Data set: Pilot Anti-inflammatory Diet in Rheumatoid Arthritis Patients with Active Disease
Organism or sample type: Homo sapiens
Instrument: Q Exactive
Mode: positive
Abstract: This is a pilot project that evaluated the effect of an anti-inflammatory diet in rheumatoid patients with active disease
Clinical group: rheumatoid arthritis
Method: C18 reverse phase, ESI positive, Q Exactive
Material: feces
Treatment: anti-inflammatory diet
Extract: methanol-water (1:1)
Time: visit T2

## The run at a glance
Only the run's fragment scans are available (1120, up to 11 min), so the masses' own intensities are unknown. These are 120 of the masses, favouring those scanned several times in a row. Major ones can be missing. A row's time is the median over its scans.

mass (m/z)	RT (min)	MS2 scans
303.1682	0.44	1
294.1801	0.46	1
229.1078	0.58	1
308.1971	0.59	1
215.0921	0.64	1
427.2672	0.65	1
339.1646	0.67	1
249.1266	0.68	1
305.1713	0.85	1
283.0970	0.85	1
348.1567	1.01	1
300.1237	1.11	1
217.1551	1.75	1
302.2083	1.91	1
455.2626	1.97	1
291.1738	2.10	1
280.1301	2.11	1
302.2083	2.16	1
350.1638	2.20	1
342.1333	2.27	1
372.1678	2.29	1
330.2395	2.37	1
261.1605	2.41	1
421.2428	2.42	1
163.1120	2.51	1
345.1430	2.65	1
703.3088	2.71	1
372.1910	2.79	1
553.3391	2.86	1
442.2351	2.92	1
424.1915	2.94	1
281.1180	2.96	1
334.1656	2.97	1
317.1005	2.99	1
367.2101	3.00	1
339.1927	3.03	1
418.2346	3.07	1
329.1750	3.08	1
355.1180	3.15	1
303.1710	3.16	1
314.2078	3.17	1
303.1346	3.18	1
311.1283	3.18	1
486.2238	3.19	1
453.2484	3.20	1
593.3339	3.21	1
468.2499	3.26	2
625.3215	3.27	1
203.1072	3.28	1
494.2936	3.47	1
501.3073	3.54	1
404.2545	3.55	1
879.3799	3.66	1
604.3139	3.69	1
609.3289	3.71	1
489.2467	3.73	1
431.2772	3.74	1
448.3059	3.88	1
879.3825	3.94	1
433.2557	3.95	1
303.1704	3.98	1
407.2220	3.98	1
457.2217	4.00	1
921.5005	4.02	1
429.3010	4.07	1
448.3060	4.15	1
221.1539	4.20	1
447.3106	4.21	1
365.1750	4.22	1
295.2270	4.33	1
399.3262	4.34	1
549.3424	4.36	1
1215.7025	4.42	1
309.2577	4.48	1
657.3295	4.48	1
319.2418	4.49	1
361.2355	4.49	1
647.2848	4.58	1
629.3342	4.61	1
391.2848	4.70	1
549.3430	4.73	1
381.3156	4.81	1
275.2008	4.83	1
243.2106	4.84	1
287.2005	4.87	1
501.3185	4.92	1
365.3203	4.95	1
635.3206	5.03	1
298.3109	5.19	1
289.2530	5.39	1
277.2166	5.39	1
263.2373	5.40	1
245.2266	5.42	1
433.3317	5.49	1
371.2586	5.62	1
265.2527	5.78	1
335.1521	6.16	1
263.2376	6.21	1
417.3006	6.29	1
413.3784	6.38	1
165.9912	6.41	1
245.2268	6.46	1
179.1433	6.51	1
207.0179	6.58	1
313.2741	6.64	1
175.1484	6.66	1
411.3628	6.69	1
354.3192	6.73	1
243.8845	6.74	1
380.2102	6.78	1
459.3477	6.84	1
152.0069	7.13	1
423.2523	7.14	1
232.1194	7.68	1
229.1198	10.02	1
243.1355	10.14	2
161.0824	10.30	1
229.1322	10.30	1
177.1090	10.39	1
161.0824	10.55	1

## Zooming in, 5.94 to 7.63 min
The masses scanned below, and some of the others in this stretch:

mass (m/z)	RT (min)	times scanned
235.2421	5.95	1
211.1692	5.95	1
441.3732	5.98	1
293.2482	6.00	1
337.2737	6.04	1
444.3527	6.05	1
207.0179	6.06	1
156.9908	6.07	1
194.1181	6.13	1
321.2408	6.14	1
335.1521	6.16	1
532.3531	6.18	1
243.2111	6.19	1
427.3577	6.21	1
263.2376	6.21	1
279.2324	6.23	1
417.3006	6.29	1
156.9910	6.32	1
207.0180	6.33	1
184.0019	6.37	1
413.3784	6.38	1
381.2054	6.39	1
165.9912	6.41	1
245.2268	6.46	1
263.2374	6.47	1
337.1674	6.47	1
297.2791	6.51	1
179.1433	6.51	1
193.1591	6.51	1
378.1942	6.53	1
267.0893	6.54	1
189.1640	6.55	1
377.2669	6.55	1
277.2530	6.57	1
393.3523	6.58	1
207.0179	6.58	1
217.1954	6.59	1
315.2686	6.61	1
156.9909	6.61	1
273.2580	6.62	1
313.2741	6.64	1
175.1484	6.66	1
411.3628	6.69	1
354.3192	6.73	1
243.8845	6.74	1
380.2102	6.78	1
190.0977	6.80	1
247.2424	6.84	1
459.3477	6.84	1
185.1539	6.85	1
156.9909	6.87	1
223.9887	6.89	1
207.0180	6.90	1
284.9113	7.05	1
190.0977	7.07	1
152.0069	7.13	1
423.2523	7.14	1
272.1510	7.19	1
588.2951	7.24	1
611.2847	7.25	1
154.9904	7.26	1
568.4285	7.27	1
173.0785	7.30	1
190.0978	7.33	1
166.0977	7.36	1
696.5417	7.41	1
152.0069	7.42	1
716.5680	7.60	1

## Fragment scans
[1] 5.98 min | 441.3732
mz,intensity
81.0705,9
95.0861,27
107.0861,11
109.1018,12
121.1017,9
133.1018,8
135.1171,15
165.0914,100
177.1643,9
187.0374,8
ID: Fragments: 165.0914 C10H13O2+, 95.0861 C7H11+. [M+H]+ of C30H48O2; best candidate, uncertain: Soyaspongenol C, CC1(C)C=CC2(C)CCC3(C)C(=CCC4C5(C)CCC(O)C(C)(CO)C5CCC43C)C2C1. Estimated probability 0.58. Class: Prenol lipids.
Ranked candidates for C30H48O2 [M+H]+: 58% Soyaspongenol C, CC1(C)C=CC2(C)CCC3(C)C(=CCC4C5(C)CCC(O)C(C)(CO)C5CCC43C)C2C1 | 8% allobetulone, CC1(C)CCC23CCC4(C)C(CCC5C6(C)CCC(=O)C(C)(C)C6CCC54C)C2C1OC3 | 6% Karounidiol, CC1(CO)CCC2(C)CCC3(C)C4=CCC5C(C)(CCC(O)C5(C)C)C4=CCC3(C)C2C1 | 4% Mupinensisone, CC1(CO)CCC2(C)CCC3(C)C(=CCC4C5(C)CCC(=O)C(C)(C)C5CCC43C)C2C1 | 24% something else

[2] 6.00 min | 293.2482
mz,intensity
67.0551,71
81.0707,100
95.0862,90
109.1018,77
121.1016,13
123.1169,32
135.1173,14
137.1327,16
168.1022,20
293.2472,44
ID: Assigned ions: 109.1018 C8H13+, 95.0862 C7H11+, 81.0707 C6H9+, 67.0551 C5H7+. Tentatively the lipid FA 18:3 methyl ester (C19H32O2, [M+H]+). Estimated probability 0.58.

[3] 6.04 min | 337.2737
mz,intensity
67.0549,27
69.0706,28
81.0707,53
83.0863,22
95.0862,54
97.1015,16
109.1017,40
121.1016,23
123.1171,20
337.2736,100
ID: Fragment formulas: 95.0862 C7H11+, 81.0707 C6H9+. Tentatively the lipid MG 18:2 (C21H38O4, [M+H-H2O]+). Estimated probability 0.57.

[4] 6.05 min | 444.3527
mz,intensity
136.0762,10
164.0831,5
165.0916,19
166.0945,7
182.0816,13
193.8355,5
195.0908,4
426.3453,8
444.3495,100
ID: Small ions: 136.0762 C8H10NO+. Possible markers: 136.0762 (tyrosine immonium). Ranked ion formulas (unconfirmed): C25H50NO3S+, score 0.12.

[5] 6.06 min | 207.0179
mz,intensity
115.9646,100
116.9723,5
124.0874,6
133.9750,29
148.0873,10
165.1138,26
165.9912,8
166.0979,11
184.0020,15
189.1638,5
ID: Not annotated.

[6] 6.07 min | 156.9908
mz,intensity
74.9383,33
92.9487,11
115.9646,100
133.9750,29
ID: Reads as inorganic or metal-containing ion. Estimated probability 0.80.

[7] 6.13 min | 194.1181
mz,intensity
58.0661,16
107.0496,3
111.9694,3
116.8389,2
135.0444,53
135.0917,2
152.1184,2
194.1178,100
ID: Losses from the precursor: C3H9N to 135.0444. Peaks explained: 135.0444 C8H7O2+, 107.0496 C7H7O+, 58.0661 C3H8N+. [M]+ of C11H16NO2; best candidate, uncertain: (4-carboxyphenyl)methyl-trimethylazanium, C[N+](C)(C)Cc1ccc(C(=O)O)cc1. Estimated probability 0.58.
Ranked candidates for C11H16NO2 [M]+: 58% (4-carboxyphenyl)methyl-trimethylazanium, C[N+](C)(C)Cc1ccc(C(=O)O)cc1 | 6% (3-carboxyphenyl)methyl-trimethylazanium, C[N+](C)(C)Cc1cccc(C(=O)O)c1 | 36% something else

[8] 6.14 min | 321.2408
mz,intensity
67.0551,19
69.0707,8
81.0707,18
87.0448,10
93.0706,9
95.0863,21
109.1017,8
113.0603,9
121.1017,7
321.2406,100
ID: Peaks explained: 113.0603 C6H9O2+, 95.0863 C7H11+, 93.0706 C7H9+, 87.0448 C4H7O2+, 81.0707 C6H9+, 67.0551 C5H7+. Best ion formula, uncertain: C18H34NaO3+. Estimated probability 0.78.

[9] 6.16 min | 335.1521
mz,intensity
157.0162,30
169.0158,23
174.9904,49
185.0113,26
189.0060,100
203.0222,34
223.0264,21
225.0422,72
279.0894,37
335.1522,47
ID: Reads as nickel adduct ion (NiC16H27N3O+). Estimated probability 0.84.

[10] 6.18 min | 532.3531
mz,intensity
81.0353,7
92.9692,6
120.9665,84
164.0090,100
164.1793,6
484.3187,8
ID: [M+Na]+ of C29H52NO4P; probably CC(C)CCCC(C)C1CCC2C3CC=C4CC(OP(=O)(O)OCCN)CCC4(C)C3CCC12C or a near isomer. Another ion of the same compound would help confirm this. Estimated probability 0.77.

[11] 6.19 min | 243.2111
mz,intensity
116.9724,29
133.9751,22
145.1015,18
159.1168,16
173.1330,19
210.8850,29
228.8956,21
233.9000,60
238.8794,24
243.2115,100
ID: Composition C18H27+; not identified further. Another ion of the same compound would help confirm this.

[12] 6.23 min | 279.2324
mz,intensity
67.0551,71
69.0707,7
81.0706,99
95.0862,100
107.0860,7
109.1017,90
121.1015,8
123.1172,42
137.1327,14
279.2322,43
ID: Fragments: 95.0862 C7H11+, 81.0706 C6H9+. Composition C18H31O2+; not identified further. Estimated probability 1.00. Class: Fatty Acyls.

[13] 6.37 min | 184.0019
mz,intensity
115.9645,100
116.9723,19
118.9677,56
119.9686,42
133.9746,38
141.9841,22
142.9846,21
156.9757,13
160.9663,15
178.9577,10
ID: Reads as inorganic or metal-containing ion. Estimated probability 0.80.

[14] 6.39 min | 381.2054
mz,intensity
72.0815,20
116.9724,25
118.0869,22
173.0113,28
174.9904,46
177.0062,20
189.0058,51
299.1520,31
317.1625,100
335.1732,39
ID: Small ions: 118.0869 C5H12NO2+, 72.0815 C4H10N+.

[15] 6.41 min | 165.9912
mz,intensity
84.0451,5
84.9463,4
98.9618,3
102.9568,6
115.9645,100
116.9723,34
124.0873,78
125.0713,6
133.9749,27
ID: Reads as inorganic or metal-containing ion. Estimated probability 0.80.

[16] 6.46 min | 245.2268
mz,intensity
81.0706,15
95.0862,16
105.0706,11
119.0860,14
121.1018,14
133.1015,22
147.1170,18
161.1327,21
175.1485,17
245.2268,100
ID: Peaks explained: 161.1327 C12H17+, 133.1015 C10H13+. Composition C18H29+; not identified further. Estimated probability 1.00.

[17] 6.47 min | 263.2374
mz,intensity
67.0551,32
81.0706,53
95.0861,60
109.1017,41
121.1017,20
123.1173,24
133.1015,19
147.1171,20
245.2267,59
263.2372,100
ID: Losses from the precursor: H2O to 245.2267. Fragment formulas: 245.2267 C18H29+, 123.1173 C9H15+, 109.1017 C8H13+, 95.0861 C7H11+, 81.0706 C6H9+, 67.0551 C5H7+. Composition C18H31O+; not identified further. Estimated probability 1.00. Class: Fatty Acyls.

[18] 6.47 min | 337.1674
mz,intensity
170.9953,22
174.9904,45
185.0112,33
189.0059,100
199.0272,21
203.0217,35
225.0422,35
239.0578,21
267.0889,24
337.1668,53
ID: Reads as metal adduct ion. Estimated probability 0.88.

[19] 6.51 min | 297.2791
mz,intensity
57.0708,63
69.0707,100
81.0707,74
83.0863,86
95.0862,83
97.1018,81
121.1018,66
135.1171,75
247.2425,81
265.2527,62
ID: Losses from the precursor: CH4O to 265.2527. Assigned product ions: 97.1018 C7H13+, 95.0862 C7H11+, 83.0863 C6H11+, 69.0707 C5H9+. Tentatively the lipid FA 18:1 methyl ester (C19H36O2, [M+H]+). Estimated probability 0.65.

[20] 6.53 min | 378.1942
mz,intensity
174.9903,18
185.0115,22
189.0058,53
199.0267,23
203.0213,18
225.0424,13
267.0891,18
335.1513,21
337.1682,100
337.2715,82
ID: Reads as metal adduct ion. Estimated probability 0.69.

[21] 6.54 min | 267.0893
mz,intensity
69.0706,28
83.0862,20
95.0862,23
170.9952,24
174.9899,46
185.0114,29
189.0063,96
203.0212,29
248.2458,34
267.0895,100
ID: Small ions: 95.0862 C7H11+, 83.0862 C6H11+, 69.0706 C5H9+.

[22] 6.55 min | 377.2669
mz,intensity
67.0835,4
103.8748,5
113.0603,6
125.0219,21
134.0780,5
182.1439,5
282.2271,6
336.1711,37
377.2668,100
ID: Best ion formula, uncertain: C21H38NaO4+.

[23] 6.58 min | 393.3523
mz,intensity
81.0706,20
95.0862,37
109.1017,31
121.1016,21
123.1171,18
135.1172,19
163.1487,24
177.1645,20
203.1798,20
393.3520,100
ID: Peaks explained: 109.1017 C8H13+, 95.0862 C7H11+. Best ion formula, uncertain: C29H45+. Estimated probability 0.86.

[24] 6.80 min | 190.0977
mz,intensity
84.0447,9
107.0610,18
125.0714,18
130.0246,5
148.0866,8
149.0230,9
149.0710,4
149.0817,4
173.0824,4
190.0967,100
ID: Fragments: 125.0714 C6H9N2O+, 107.0610 C6H7N2+. Composition C10H12N3O+; not identified further. Estimated probability 0.99.

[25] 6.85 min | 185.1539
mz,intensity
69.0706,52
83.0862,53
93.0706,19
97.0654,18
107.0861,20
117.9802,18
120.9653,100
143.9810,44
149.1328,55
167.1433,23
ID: Losses from the precursor: H2O to 167.1433, 2 H2O to 149.1328. Assigned product ions: 149.1328 C11H17+, 83.0862 C6H11+, 69.0706 C5H9+. Composition C11H21O2+; not identified further. Estimated probability 1.00.

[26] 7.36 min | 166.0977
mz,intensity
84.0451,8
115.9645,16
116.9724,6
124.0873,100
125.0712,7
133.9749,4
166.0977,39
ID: Fragments: 125.0712 C6H9N2O+, 124.0873 C6H10N3+, 84.0451 C4H6NO+. Composition C8H12N3O+; not identified further. Estimated probability 1.00. Class: Organonitrogen compounds.

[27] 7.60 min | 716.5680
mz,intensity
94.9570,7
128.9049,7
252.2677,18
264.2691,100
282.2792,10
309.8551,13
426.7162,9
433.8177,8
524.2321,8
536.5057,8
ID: Ranked ion formulas (unconfirmed): C40H78NO9+, score 0.15. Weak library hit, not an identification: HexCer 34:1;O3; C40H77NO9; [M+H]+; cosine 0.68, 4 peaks.

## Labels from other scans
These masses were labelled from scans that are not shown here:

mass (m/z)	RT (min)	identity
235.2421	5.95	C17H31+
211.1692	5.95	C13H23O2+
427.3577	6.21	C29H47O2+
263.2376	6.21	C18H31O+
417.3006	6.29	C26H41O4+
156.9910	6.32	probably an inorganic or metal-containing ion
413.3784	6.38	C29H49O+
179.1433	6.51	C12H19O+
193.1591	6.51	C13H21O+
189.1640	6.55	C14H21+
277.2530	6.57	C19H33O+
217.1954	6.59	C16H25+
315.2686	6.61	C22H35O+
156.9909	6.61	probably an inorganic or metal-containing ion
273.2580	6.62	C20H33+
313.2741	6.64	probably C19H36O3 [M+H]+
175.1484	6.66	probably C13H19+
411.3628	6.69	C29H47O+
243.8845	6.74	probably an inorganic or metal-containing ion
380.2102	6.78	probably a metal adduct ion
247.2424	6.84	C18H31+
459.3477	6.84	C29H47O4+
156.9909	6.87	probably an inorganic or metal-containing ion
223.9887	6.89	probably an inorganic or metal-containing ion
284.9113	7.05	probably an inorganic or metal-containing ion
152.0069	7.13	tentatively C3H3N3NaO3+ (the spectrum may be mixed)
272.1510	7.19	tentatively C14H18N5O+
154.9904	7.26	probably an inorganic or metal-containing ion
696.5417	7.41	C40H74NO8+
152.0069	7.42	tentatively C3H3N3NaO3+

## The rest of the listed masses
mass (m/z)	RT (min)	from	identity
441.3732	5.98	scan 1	tentatively Soyaspongenol C, C30H48O2 [M+H]+
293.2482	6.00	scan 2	tentatively FA 18:3 methyl ester, C19H32O2 [M+H]+
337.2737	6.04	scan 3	tentatively MG 18:2, C21H38O4 [M+H-H2O]+
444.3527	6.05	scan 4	unknown
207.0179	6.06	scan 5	unknown
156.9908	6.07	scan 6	probably an inorganic or metal-containing ion
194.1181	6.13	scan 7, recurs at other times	tentatively (4-carboxyphenyl)methyl-trimethylazanium, C11H16NO2 [M]+, usually a lab contaminant (perhaps background, or a peak's tail)
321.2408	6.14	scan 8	tentatively C18H34NaO3+
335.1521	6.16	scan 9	probably a nickel adduct ion
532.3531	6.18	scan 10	likely CC(C)CCCC(C)C1CCC2C3CC=C4CC(OP(=O)(O)OCCN)CCC4(C)C3CCC12C or an isomer, C29H52NO4P [M+Na]+
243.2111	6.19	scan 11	probably C18H27+
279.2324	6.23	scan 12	C18H31O2+
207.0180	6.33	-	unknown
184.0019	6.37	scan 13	probably an inorganic or metal-containing ion
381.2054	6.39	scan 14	unknown
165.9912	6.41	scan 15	probably an inorganic or metal-containing ion
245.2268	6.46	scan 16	C18H29+
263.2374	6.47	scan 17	C18H31O+
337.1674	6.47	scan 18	probably a metal adduct ion
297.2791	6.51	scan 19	tentatively FA 18:1 methyl ester, C19H36O2 [M+H]+
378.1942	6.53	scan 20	probably a metal adduct ion
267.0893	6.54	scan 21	unknown
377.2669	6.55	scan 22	tentatively C21H38NaO4+
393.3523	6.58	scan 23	tentatively C29H45+
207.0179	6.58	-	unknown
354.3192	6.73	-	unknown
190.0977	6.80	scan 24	C10H12N3O+
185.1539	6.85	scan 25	C11H21O2+
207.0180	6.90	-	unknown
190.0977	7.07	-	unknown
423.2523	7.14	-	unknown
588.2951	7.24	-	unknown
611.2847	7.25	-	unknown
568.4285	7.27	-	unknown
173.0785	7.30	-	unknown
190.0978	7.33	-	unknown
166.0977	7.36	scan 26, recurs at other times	C8H12N3O+ (perhaps background, or a peak's tail)
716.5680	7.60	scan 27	unknown